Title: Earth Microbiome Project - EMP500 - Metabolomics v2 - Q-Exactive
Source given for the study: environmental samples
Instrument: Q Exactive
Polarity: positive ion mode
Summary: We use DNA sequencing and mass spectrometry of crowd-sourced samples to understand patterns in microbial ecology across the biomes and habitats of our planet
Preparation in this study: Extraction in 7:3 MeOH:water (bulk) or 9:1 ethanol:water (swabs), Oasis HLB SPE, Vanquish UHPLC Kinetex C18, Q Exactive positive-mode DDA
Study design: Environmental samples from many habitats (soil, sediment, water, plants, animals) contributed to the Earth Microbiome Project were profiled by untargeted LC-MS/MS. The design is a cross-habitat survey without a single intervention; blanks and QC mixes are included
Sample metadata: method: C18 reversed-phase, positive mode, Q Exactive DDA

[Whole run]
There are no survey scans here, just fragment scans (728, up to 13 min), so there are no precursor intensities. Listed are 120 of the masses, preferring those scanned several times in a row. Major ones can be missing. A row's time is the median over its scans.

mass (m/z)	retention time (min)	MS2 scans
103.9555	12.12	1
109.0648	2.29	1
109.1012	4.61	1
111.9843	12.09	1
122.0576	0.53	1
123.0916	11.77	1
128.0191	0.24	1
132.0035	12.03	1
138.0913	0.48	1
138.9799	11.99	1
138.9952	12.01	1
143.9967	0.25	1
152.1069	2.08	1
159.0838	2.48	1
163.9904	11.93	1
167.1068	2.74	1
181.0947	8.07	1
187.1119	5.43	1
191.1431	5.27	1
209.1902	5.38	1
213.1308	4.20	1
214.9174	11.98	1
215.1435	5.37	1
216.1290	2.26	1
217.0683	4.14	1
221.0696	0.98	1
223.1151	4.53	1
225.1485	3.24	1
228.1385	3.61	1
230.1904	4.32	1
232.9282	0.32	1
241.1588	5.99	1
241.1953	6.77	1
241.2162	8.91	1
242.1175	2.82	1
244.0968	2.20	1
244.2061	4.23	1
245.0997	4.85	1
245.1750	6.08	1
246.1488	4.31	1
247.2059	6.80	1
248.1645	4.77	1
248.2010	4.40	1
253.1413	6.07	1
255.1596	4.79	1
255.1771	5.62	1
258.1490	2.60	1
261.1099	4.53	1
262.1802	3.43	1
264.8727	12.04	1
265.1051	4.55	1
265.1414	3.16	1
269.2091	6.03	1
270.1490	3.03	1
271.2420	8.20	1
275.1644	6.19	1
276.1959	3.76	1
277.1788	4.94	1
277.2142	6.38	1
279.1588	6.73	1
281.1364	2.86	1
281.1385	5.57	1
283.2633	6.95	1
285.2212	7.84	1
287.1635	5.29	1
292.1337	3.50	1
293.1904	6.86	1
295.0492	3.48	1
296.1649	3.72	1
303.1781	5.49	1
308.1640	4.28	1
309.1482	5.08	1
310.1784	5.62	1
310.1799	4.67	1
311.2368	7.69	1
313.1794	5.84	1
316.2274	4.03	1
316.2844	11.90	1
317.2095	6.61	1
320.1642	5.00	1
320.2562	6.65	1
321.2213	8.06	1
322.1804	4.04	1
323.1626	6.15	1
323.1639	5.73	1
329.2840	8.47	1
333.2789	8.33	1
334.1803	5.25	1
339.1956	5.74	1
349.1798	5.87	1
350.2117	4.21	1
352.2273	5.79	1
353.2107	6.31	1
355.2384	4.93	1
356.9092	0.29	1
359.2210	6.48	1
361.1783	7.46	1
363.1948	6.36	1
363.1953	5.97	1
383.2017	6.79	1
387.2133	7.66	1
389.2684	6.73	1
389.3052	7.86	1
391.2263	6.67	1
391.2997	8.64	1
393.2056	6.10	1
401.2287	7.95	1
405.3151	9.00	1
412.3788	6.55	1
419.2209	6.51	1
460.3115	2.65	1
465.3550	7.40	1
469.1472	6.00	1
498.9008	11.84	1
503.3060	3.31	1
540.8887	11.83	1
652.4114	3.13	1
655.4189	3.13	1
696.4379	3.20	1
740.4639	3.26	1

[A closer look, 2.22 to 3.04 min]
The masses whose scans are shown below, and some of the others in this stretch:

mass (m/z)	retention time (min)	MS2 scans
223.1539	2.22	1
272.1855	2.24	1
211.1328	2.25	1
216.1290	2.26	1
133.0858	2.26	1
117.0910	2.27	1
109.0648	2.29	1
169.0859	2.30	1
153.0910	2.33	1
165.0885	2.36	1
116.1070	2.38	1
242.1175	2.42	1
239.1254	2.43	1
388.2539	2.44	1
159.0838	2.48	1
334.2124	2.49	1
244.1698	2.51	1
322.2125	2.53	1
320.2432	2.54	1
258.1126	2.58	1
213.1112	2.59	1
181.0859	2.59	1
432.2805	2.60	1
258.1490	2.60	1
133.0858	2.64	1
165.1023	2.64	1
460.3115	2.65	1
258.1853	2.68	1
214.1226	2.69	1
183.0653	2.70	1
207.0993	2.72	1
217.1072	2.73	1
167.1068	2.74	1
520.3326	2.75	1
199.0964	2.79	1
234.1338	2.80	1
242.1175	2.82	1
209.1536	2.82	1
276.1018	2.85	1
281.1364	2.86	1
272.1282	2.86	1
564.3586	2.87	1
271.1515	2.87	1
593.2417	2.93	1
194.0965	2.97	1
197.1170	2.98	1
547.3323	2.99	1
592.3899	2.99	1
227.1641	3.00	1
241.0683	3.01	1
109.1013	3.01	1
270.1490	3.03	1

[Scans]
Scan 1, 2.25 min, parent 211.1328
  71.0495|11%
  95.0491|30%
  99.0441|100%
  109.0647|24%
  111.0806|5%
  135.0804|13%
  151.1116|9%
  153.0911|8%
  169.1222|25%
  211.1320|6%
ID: The ion is C12H19O3+.
Fragment ions: 71.0495 = C4H7O+; 95.0491 = C6H7O+; 99.0441 = C5H7O2+; 109.0647 = C7H9O+; 111.0806 = C7H11O+; 135.0804 = C9H11O+ loss of C3H8O2; 151.1116 = C10H15O+ loss of C2H4O2; 153.0911 = C9H13O2+ loss of C3H6O; 169.1222 = C10H17O2+ loss of C2H2O; 211.1320 = C12H19O3+ precursor

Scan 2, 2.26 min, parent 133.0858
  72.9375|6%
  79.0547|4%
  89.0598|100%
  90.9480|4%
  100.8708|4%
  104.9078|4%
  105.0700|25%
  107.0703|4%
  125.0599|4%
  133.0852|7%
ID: The ion is C6H13O3+. May be an in-source fragment.
Fragment ions: 79.0547 = C6H7+ loss of 3 H2O; 89.0598 = C4H9O2+ loss of C2H4O; 133.0852 = C6H13O3+ precursor

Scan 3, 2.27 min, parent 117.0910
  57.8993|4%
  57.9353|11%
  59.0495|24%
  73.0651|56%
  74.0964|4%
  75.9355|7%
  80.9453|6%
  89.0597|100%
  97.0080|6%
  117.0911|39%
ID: The ion is C6H13O2+. Class: Organooxygen compounds. May be an in-source fragment.
Fragment ions: 59.0495 = C3H7O+ loss of C3H6O; 73.0651 = C4H9O+ loss of C2H4O; 89.0597 = C4H9O2+ loss of C2H4; 117.0911 = C6H13O2+ precursor

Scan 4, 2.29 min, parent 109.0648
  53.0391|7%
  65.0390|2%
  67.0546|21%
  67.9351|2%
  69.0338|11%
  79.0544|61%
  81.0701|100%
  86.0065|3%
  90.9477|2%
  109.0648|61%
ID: The ion is C7H9O+.
Fragment ions: 53.0391 = C4H5+ loss of C3H4O; 67.0546 = C5H7+ loss of C2H2O; 69.0338 = C4H5O+ loss of C3H4; 79.0544 = C6H7+ loss of CH2O; 81.0701 = C6H9+ loss of CO; 109.0648 = C7H9O+ precursor

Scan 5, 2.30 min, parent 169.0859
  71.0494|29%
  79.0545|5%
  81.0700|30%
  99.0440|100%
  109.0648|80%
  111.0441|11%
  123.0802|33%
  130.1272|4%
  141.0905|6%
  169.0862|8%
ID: The ion is C9H13O3+.
Fragment ions: 71.0494 = C4H7O+ loss of C5H6O2; 79.0545 = C6H7+ loss of C3H6O3; 81.0700 = C6H9+ loss of C3H4O3; 99.0440 = C5H7O2+ loss of C4H6O; 109.0648 = C7H9O+ loss of C2H4O2; 111.0441 = C6H7O2+ loss of C3H6O; 123.0802 = C8H11O+ loss of CH2O2; 141.0905 = C8H13O2+ loss of CO; 169.0862 = C9H13O3+ precursor

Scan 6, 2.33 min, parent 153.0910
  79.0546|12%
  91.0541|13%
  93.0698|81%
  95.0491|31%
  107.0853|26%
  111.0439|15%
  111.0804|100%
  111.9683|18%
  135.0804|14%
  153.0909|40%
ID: The ion is C9H13O2+.
Fragment ions: 79.0546 = C6H7+ loss of C3H6O2; 91.0541 = C7H7+ loss of C2H6O2; 93.0698 = C7H9+ loss of C2H4O2; 95.0491 = C6H7O+ loss of C3H6O; 107.0853 = C8H11+ loss of CH2O2; 111.0439 = C6H7O2+ loss of C3H6; 111.0804 = C7H11O+ loss of C2H2O; 135.0804 = C9H11O+ loss of H2O; 153.0909 = C9H13O2+ precursor

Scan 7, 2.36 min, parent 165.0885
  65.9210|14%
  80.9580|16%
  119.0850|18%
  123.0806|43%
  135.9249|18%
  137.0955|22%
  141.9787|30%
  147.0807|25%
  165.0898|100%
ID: [M+Na]+ of C8H14O2; best candidate, uncertain: gamma-Octanolactone, CCCCC1CCC(=O)O1.

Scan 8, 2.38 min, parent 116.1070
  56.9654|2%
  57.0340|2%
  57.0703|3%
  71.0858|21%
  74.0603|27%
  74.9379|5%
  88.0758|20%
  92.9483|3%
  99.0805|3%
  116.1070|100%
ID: The ion is C6H14NO+. Class: Fatty Acyls.
Fragment ions: 57.0340 = C3H5O+ loss of C3H9N; 57.0703 = C4H9+ loss of C2H5NO; 71.0858 = C5H11+ loss of CH3NO; 74.0603 = C3H8NO+ loss of C3H6; 88.0758 = C4H10NO+ loss of C2H4; 99.0805 = C6H11O+ loss of NH3; 116.1070 = C6H14NO+ precursor

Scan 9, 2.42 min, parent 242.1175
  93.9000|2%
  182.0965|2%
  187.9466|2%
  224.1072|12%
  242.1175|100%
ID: [M+H]+ of C15H15NO2; best candidate, uncertain: Mefenamic acid, Cc1cccc(Nc2ccccc2C(=O)O)c1C.
Fragment ions: 182.0965 = C13H12N+ loss of C2H4O2; 224.1072 = C15H14NO+ loss of H2O; 242.1175 = C15H16NO2+ precursor
Possible structures for C15H15NO2 [M+H]+ (probability): Mefenamic acid, Cc1cccc(Nc2ccccc2C(=O)O)c1C, p=0.59; not listed, p=0.41

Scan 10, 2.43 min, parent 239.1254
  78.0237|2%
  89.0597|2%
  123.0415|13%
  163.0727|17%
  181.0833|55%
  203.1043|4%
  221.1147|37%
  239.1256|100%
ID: C11H20NaO4+; most likely C11H20O4 as [M+Na]+. No structure assigned.
Fragment ions: 123.0415 = C5H8NaO2+; 163.0727 = C8H12NaO2+ loss of C3H8O2; 181.0833 = C8H14NaO3+ loss of C3H6O; 221.1147 = C11H18NaO3+ loss of H2O; 239.1256 = C11H20NaO4+ precursor

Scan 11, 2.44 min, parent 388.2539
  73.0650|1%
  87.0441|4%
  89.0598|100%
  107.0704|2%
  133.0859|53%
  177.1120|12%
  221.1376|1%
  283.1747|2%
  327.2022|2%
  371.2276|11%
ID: [M+NH4]+ of C16H34O9: Octaethylene glycol, OCCOCCOCCOCCOCCOCCOCCOCCO. Class: Organooxygen compounds.
Fragment ions: 89.0598 = C4H9O2+ (*CCOCCO); 133.0859 = C6H13O3+ (*CCOCCOCCO); 177.1120 = C8H17O4+ (*CCOCCOCCOCCO); 371.2276 = C16H35O9+ loss of NH3
Possible structures for C16H34O9 [M+NH4]+ (probability): Octaethylene glycol, OCCOCCOCCOCCOCCOCCOCCOCCO, p=0.90; not listed, p=0.10

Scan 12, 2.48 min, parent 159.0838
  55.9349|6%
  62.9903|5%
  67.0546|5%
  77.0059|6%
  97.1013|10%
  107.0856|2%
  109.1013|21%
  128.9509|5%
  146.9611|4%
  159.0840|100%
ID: C8H15OS+; most likely C8H14OS as [M+H]+. No structure assigned.
Fragment ions: 62.9903 = CH3OS+ loss of C7H12; 67.0546 = C5H7+ loss of C3H8OS; 77.0059 = C2H5OS+ loss of C6H10; 97.1013 = C7H13+ loss of CH2OS; 107.0856 = C8H11+; 109.1013 = C8H13+ loss of H2OS; 159.0840 = C8H15OS+ precursor
Possible structures for C8H14OS [M+H]+ (probability): 1-oxido-4-propan-2-ylidenethian-1-ium, CC(C)=C1CC[S+]([O-])CC1, p=0.05; O=S=CCC1CCCCC1 (in silico), p=0.05; not listed, p=0.90

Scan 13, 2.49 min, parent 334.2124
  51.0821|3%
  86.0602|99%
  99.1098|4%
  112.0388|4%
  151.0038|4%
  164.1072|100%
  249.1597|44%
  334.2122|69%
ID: C18H28N3O3+; most likely C18H27N3O3 as [M+H]+. No structure assigned.
Fragment ions: 86.0602 = C4H8NO+; 112.0388 = C5H6NO2+; 164.1072 = C10H14NO+; 249.1597 = C14H21N2O2+ loss of C4H7NO; 334.2122 = C18H28N3O3+ precursor

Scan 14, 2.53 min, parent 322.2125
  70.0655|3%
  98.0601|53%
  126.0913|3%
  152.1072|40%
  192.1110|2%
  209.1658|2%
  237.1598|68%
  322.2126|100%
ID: C17H28N3O3+; most likely C17H27N3O3 as [M+H]+. No structure assigned.
Fragment ions: 98.0601 = C5H8NO+; 126.0913 = C7H12NO+; 152.1072 = C9H14NO+; 237.1598 = C13H21N2O2+ loss of C4H7NO; 322.2126 = C17H28N3O3+ precursor

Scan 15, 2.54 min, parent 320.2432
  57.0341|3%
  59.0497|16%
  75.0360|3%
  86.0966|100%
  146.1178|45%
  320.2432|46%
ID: Ion formula probably C16H34NO5+. This ion alone may not settle the call.
Fragment ions: 59.0497 = C3H7O+; 86.0966 = C5H12N+; 146.1178 = C7H16NO2+; 320.2432 = C16H34NO5+ precursor

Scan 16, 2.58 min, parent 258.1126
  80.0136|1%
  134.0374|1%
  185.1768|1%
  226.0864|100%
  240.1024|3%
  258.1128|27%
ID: C15H16NO3+; most likely C15H15NO3 as [M+H]+. No structure assigned.
Fragment ions: 226.0864 = C14H12NO2+ loss of CH4O; 258.1128 = C15H16NO3+ precursor

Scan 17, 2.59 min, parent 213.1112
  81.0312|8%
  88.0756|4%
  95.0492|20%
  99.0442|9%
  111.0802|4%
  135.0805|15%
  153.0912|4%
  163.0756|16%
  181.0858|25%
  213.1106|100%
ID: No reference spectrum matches. No formula scored well. Mass differences fit CH4O to 181.0858, C2H4O2 to 153.0912. Low-mass fragments fit 153.0912 C9H13O2+, 135.0805 C9H11O+, 111.0802 C7H11O+, 99.0442 C5H7O2+, 95.0492 C6H7O+, 88.0756 C4H10NO+.

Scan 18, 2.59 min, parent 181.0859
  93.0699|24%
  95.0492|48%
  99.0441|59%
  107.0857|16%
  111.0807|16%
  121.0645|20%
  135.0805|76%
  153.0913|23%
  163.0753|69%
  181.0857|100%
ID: The ion is C10H13O3+.
Fragment ions: 93.0699 = C7H9+ loss of C3H4O3; 95.0492 = C6H7O+ loss of C4H6O2; 99.0441 = C5H7O2+ loss of C5H6O; 107.0857 = C8H11+ loss of C2H2O3; 111.0807 = C7H11O+ loss of C3H2O2; 121.0645 = C8H9O+ loss of C2H4O2; 135.0805 = C9H11O+ loss of CH2O2; 153.0913 = C9H13O2+ loss of CO; 163.0753 = C10H11O2+ loss of H2O; 181.0857 = C10H13O3+ precursor

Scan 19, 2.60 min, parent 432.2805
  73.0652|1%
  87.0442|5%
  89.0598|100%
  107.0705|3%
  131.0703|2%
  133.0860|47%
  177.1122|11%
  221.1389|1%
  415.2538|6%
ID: [M+NH4]+ of C18H38O10, probably Nonaethylene glycol, OCCOCCOCCOCCOCCOCCOCCOCCOCCO.
Fragment ions: 87.0442 = C4H7O2+; 89.0598 = C4H9O2+ (*CCOCCO); 133.0860 = C6H13O3+ (*CCOCCOCCO); 177.1122 = C8H17O4+ (*CCOCCOCCOCCO); 415.2538 = C18H39O10+ loss of NH3
Possible structures for C18H38O10 [M+NH4]+ (probability): Nonaethylene glycol, OCCOCCOCCOCCOCCOCCOCCOCCOCCO, p=0.88; not listed, p=0.12

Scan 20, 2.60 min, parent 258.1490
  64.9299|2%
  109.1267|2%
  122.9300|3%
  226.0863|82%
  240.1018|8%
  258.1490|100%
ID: Ion formula probably C16H20NO2+.

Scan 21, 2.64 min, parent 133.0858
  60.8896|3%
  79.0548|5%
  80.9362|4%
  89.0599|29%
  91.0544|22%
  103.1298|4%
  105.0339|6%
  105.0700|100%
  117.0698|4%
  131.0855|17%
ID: Ion formula probably C6H13O3+. May be an in-source fragment.

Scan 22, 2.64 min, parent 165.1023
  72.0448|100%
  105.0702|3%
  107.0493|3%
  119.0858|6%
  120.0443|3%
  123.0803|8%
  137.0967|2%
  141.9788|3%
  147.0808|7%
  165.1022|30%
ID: [M+H]+ of C9H12N2O, probably Fenuron, CN(C)C(=O)Nc1ccccc1.
Fragment ions: 72.0448 = C3H6NO+ loss of C6H7N; 123.0803 = C8H11O+ loss of CH2N2; 165.1022 = C9H13N2O+ precursor
Possible structures for C9H12N2O [M+H]+ (probability): Fenuron, CN(C)C(=O)Nc1ccccc1, p=0.87; not listed, p=0.13

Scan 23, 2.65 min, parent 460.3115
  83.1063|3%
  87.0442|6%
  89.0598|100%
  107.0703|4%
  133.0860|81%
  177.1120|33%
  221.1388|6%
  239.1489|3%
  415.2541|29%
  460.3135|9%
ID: [M+NH4]+ of C20H42O10; best candidate, uncertain: PEG-10EO, CCOCCOCCOCCOCCOCCOCCOCCOCCOCCO. Class: Organooxygen compounds.
Fragment ions: 87.0442 = C4H7O2+; 89.0598 = C4H9O2+; 107.0703 = C4H11O3+; 133.0860 = C6H13O3+; 177.1120 = C8H17O4+; 221.1388 = C10H21O5+; 415.2541 = C18H39O10+ loss of C2H7N; 460.3135 = C20H46NO10+ precursor
Possible structures for C20H42O10 [M+NH4]+ (probability): PEG-10EO, CCOCCOCCOCCOCCOCCOCCOCCOCCOCCO, p=0.54; not listed, p=0.46

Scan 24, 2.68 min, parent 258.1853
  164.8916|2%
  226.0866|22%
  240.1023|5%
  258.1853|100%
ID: Ion formula probably C17H24NO+.

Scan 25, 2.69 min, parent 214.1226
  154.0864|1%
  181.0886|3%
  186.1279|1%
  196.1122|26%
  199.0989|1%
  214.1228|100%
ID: C14H16NO+; most likely C14H15NO as [M+H]+. No structure assigned.
Fragment ions: 181.0886 = C13H11N+•; 196.1122 = C14H14N+ loss of H2O; 214.1228 = C14H16NO+ precursor
Possible structures for C14H15NO [M+H]+ (probability): [2-(5,6-dimethyl-2-pyridinyl)phenyl]methanol, Cc1ccc(-c2ccccc2CO)nc1C, p=0.08; CCC(O)c1ccc(-c2ccccc2)cn1 (in silico), p=0.04; not listed, p=0.88

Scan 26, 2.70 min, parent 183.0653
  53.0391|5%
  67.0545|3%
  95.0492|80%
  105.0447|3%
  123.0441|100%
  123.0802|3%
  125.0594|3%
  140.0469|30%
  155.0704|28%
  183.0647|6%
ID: C9H10O4, seen as [M+H]+. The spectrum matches Syringaldehyde, COc1cc(C=O)cc(OC)c1O (MSI level 2).
Fragment ions: 53.0391 = C4H5+; 67.0545 = C5H7+; 95.0492 = C6H7O+ loss of C3H4O3; 123.0441 = C7H7O2+ loss of C2H4O2; 140.0469 = C7H8O3+•; 155.0704 = C8H11O3+ loss of CO; 183.0647 = C9H11O4+ precursor

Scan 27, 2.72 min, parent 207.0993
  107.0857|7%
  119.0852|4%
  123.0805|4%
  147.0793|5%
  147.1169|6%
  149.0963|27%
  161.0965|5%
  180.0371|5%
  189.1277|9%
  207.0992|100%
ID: Ion formula probably C10H16NaO3+. This spectrum alone may not be enough to confirm it.
Fragment ions: 107.0857 = C8H11+; 119.0852 = C9H11+; 123.0805 = C8H11O+ loss of C2H5NaO2; 149.0963 = C10H13O+; 207.0992 = C10H16NaO3+ precursor

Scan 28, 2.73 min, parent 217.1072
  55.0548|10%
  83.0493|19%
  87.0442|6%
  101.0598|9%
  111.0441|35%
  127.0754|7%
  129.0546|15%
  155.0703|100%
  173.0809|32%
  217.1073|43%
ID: The ion is C10H17O5+.
Fragment ions: 55.0548 = C4H7+; 83.0493 = C5H7O+; 87.0442 = C4H7O2+; 101.0598 = C5H9O2+; 111.0441 = C6H7O2+; 127.0754 = C7H11O2+ loss of C3H6O3; 129.0546 = C6H9O3+ loss of C4H8O2; 155.0703 = C8H11O3+ loss of C2H6O2; 173.0809 = C8H13O4+ loss of C2H4O; 217.1073 = C10H17O5+ precursor

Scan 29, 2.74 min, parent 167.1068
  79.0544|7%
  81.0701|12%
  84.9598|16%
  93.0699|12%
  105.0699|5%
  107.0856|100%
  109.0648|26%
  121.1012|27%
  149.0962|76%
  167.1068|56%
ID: The ion is C10H15O2+.
Fragment ions: 79.0544 = C6H7+ loss of C4H8O2; 81.0701 = C6H9+ loss of C4H6O2; 93.0699 = C7H9+ loss of C3H6O2; 105.0699 = C8H9+ loss of C2H6O2; 107.0856 = C8H11+ loss of C2H4O2; 109.0648 = C7H9O+ loss of C3H6O; 121.1012 = C9H13+ loss of CH2O2; 149.0962 = C10H13O+ loss of H2O; 167.1068 = C10H15O2+ precursor

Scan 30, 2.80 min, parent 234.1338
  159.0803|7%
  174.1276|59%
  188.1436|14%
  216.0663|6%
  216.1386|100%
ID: Ion formula probably C10H20NO5+. This ion alone may not settle the call.

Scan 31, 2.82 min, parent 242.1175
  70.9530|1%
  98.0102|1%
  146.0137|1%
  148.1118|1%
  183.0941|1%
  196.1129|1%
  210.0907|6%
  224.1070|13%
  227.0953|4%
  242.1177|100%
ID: The ion is C15H16NO2+.
Fragment ions: 196.1129 = C14H14N+ loss of CH2O2; 210.0907 = C14H12NO+ loss of CH4O; 224.1070 = C15H14NO+ loss of H2O; 242.1177 = C15H16NO2+ precursor

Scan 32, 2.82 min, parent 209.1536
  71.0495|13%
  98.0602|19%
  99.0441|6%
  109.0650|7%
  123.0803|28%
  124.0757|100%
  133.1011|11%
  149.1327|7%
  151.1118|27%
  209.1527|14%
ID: C13H21O2+; most likely C13H20O2 as [M+H]+. No structure assigned.

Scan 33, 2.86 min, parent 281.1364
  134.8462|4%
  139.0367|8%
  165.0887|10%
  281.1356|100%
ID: Ion formula probably C13H22NaO5+. This scan alone may not settle the call.
Fragment ions: 139.0367 = C5H8NaO3+; 165.0887 = C8H14NaO2+; 281.1356 = C13H22NaO5+ precursor

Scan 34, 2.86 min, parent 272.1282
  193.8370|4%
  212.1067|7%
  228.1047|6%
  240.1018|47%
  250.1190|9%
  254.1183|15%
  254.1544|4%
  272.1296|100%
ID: The ion is C16H18NO3+.
Fragment ions: 212.1067 = C14H14NO+ loss of C2H4O2; 240.1018 = C15H14NO2+ loss of CH4O; 254.1183 = C16H16NO2+ loss of H2O; 272.1296 = C16H18NO3+ precursor
Possible structures (probability): Noroxopluviine, COc1cc2c(cc1O)CN1CCC3=CCC(=O)C2C31 as [M+H]+, p=0.11; Pseudolycorine, COc1cc2c(cc1O)C1C(O)C(O)C=C3CCN(C2)C31 as [M+H-H2O]+, p=0.06; not listed, p=0.83

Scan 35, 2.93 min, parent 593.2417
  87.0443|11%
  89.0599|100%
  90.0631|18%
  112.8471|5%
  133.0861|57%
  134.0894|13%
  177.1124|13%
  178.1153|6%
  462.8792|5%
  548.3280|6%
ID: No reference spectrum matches. No formula scored well. Low-mass fragments fit 133.0861 C6H13O3+, 89.0599 C4H9O2+, 87.0443 C4H7O2+.

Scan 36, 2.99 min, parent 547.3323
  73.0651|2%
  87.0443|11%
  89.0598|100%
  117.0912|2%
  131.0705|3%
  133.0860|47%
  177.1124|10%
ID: [M+H]+ of C24H50O13, probably dodecaethylene glycol, OCCOCCOCCOCCOCCOCCOCCOCCOCCOCCOCCOCCO.
Fragment ions: 87.0443 = C4H7O2+; 89.0598 = C4H9O2+ (*CCOCCO); 133.0860 = C6H13O3+ (*CCOCCOCCO); 177.1124 = C8H17O4+ (*CCOCCOCCOCCO)
Possible structures for C24H50O13 [M+H]+ (probability): dodecaethylene glycol, OCCOCCOCCOCCOCCOCCOCCOCCOCCOCCOCCOCCO, p=0.84; not listed, p=0.16

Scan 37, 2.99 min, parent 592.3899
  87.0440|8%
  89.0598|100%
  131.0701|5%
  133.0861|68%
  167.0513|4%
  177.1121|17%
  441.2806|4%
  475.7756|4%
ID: C26H58NO13+; most likely C26H54O13 as [M+NH4]+. No structure assigned.
Fragment ions: 87.0440 = C4H7O2+; 89.0598 = C4H9O2+; 131.0701 = C6H11O3+; 133.0861 = C6H13O3+; 177.1121 = C8H17O4+
Possible structures for C26H54O13 [M+NH4]+ (probability): CCOCCOCCOCCOCCOCCOCCOCCOCCOCCOCCOCCOCCO, p=0.43; OCCOCCOCCOCCOCCOCCCCOCCOCCOCCOCCOCCOCCO, p=0.05; not listed, p=0.52

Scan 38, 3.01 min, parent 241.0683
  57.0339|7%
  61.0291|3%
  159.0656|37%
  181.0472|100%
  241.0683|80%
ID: [M+Na]+ of C9H14O6: triacetin, CC(=O)OCC(COC(C)=O)OC(C)=O. Class: Glycerolipids.
Fragment ions: 57.0339 = C3H5O+; 159.0656 = C7H11O4+ loss of C2H3NaO2; 181.0472 = C7H10NaO4+ loss of C2H4O2; 241.0683 = C9H14NaO6+ precursor
Possible structures for C9H14O6 [M+Na]+ (probability): triacetin, CC(=O)OCC(COC(C)=O)OC(C)=O, p=0.93; not listed, p=0.07

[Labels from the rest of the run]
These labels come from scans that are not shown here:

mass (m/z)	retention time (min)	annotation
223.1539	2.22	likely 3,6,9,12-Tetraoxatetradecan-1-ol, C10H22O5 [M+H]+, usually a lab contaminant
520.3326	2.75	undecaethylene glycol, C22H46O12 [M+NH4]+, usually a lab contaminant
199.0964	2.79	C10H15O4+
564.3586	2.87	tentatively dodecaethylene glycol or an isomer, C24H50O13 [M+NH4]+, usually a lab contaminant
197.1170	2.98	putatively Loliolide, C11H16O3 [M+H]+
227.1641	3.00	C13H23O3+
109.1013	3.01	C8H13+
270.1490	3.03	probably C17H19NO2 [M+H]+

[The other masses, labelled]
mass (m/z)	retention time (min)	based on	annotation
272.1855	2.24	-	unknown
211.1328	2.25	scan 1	C12H19O3+
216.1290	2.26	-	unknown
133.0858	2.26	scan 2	C6H13O3+
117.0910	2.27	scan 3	C6H13O2+
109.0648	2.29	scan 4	C7H9O+
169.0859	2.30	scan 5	C9H13O3+
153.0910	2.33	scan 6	C9H13O2+
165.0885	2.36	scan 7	tentatively gamma-Octanolactone, C8H14O2 [M+Na]+
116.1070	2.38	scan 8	C6H14NO+
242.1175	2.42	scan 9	tentatively Mefenamic acid, C15H15NO2 [M+H]+
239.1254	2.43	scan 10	probably C11H20O4 [M+Na]+
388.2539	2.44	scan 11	Octaethylene glycol, C16H34O9 [M+NH4]+, usually a lab contaminant
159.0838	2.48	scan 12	probably C8H14OS [M+H]+
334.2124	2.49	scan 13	probably C18H27N3O3 [M+H]+
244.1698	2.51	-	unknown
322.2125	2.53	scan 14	probably C17H27N3O3 [M+H]+
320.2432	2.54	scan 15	tentatively C16H34NO5+
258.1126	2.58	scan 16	probably C15H15NO3 [M+H]+
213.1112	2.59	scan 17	unknown
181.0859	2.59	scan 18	C10H13O3+
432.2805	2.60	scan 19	likely Nonaethylene glycol, C18H38O10 [M+NH4]+, usually a lab contaminant
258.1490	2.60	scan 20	tentatively C16H20NO2+
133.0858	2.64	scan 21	tentatively C6H13O3+
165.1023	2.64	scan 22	likely Fenuron, C9H12N2O [M+H]+
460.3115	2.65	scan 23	tentatively PEG-10EO, C20H42O10 [M+NH4]+, usually a lab contaminant
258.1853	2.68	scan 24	tentatively C17H24NO+
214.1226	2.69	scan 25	probably C14H15NO [M+H]+
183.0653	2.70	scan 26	putatively Syringaldehyde, C9H10O4 [M+H]+
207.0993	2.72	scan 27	tentatively C10H16NaO3+
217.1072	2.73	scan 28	C10H17O5+
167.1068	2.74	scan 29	C10H15O2+
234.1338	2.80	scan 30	tentatively C10H20NO5+
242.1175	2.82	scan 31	C15H16NO2+
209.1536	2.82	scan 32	probably C13H20O2 [M+H]+
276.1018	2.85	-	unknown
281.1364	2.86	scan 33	tentatively C13H22NaO5+
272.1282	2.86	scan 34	C16H18NO3+
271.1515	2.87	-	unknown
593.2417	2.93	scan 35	unknown
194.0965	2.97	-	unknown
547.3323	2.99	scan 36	likely dodecaethylene glycol, C24H50O13 [M+H]+, usually a lab contaminant
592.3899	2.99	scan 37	probably C26H54O13 [M+NH4]+
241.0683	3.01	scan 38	triacetin, C9H14O6 [M+Na]+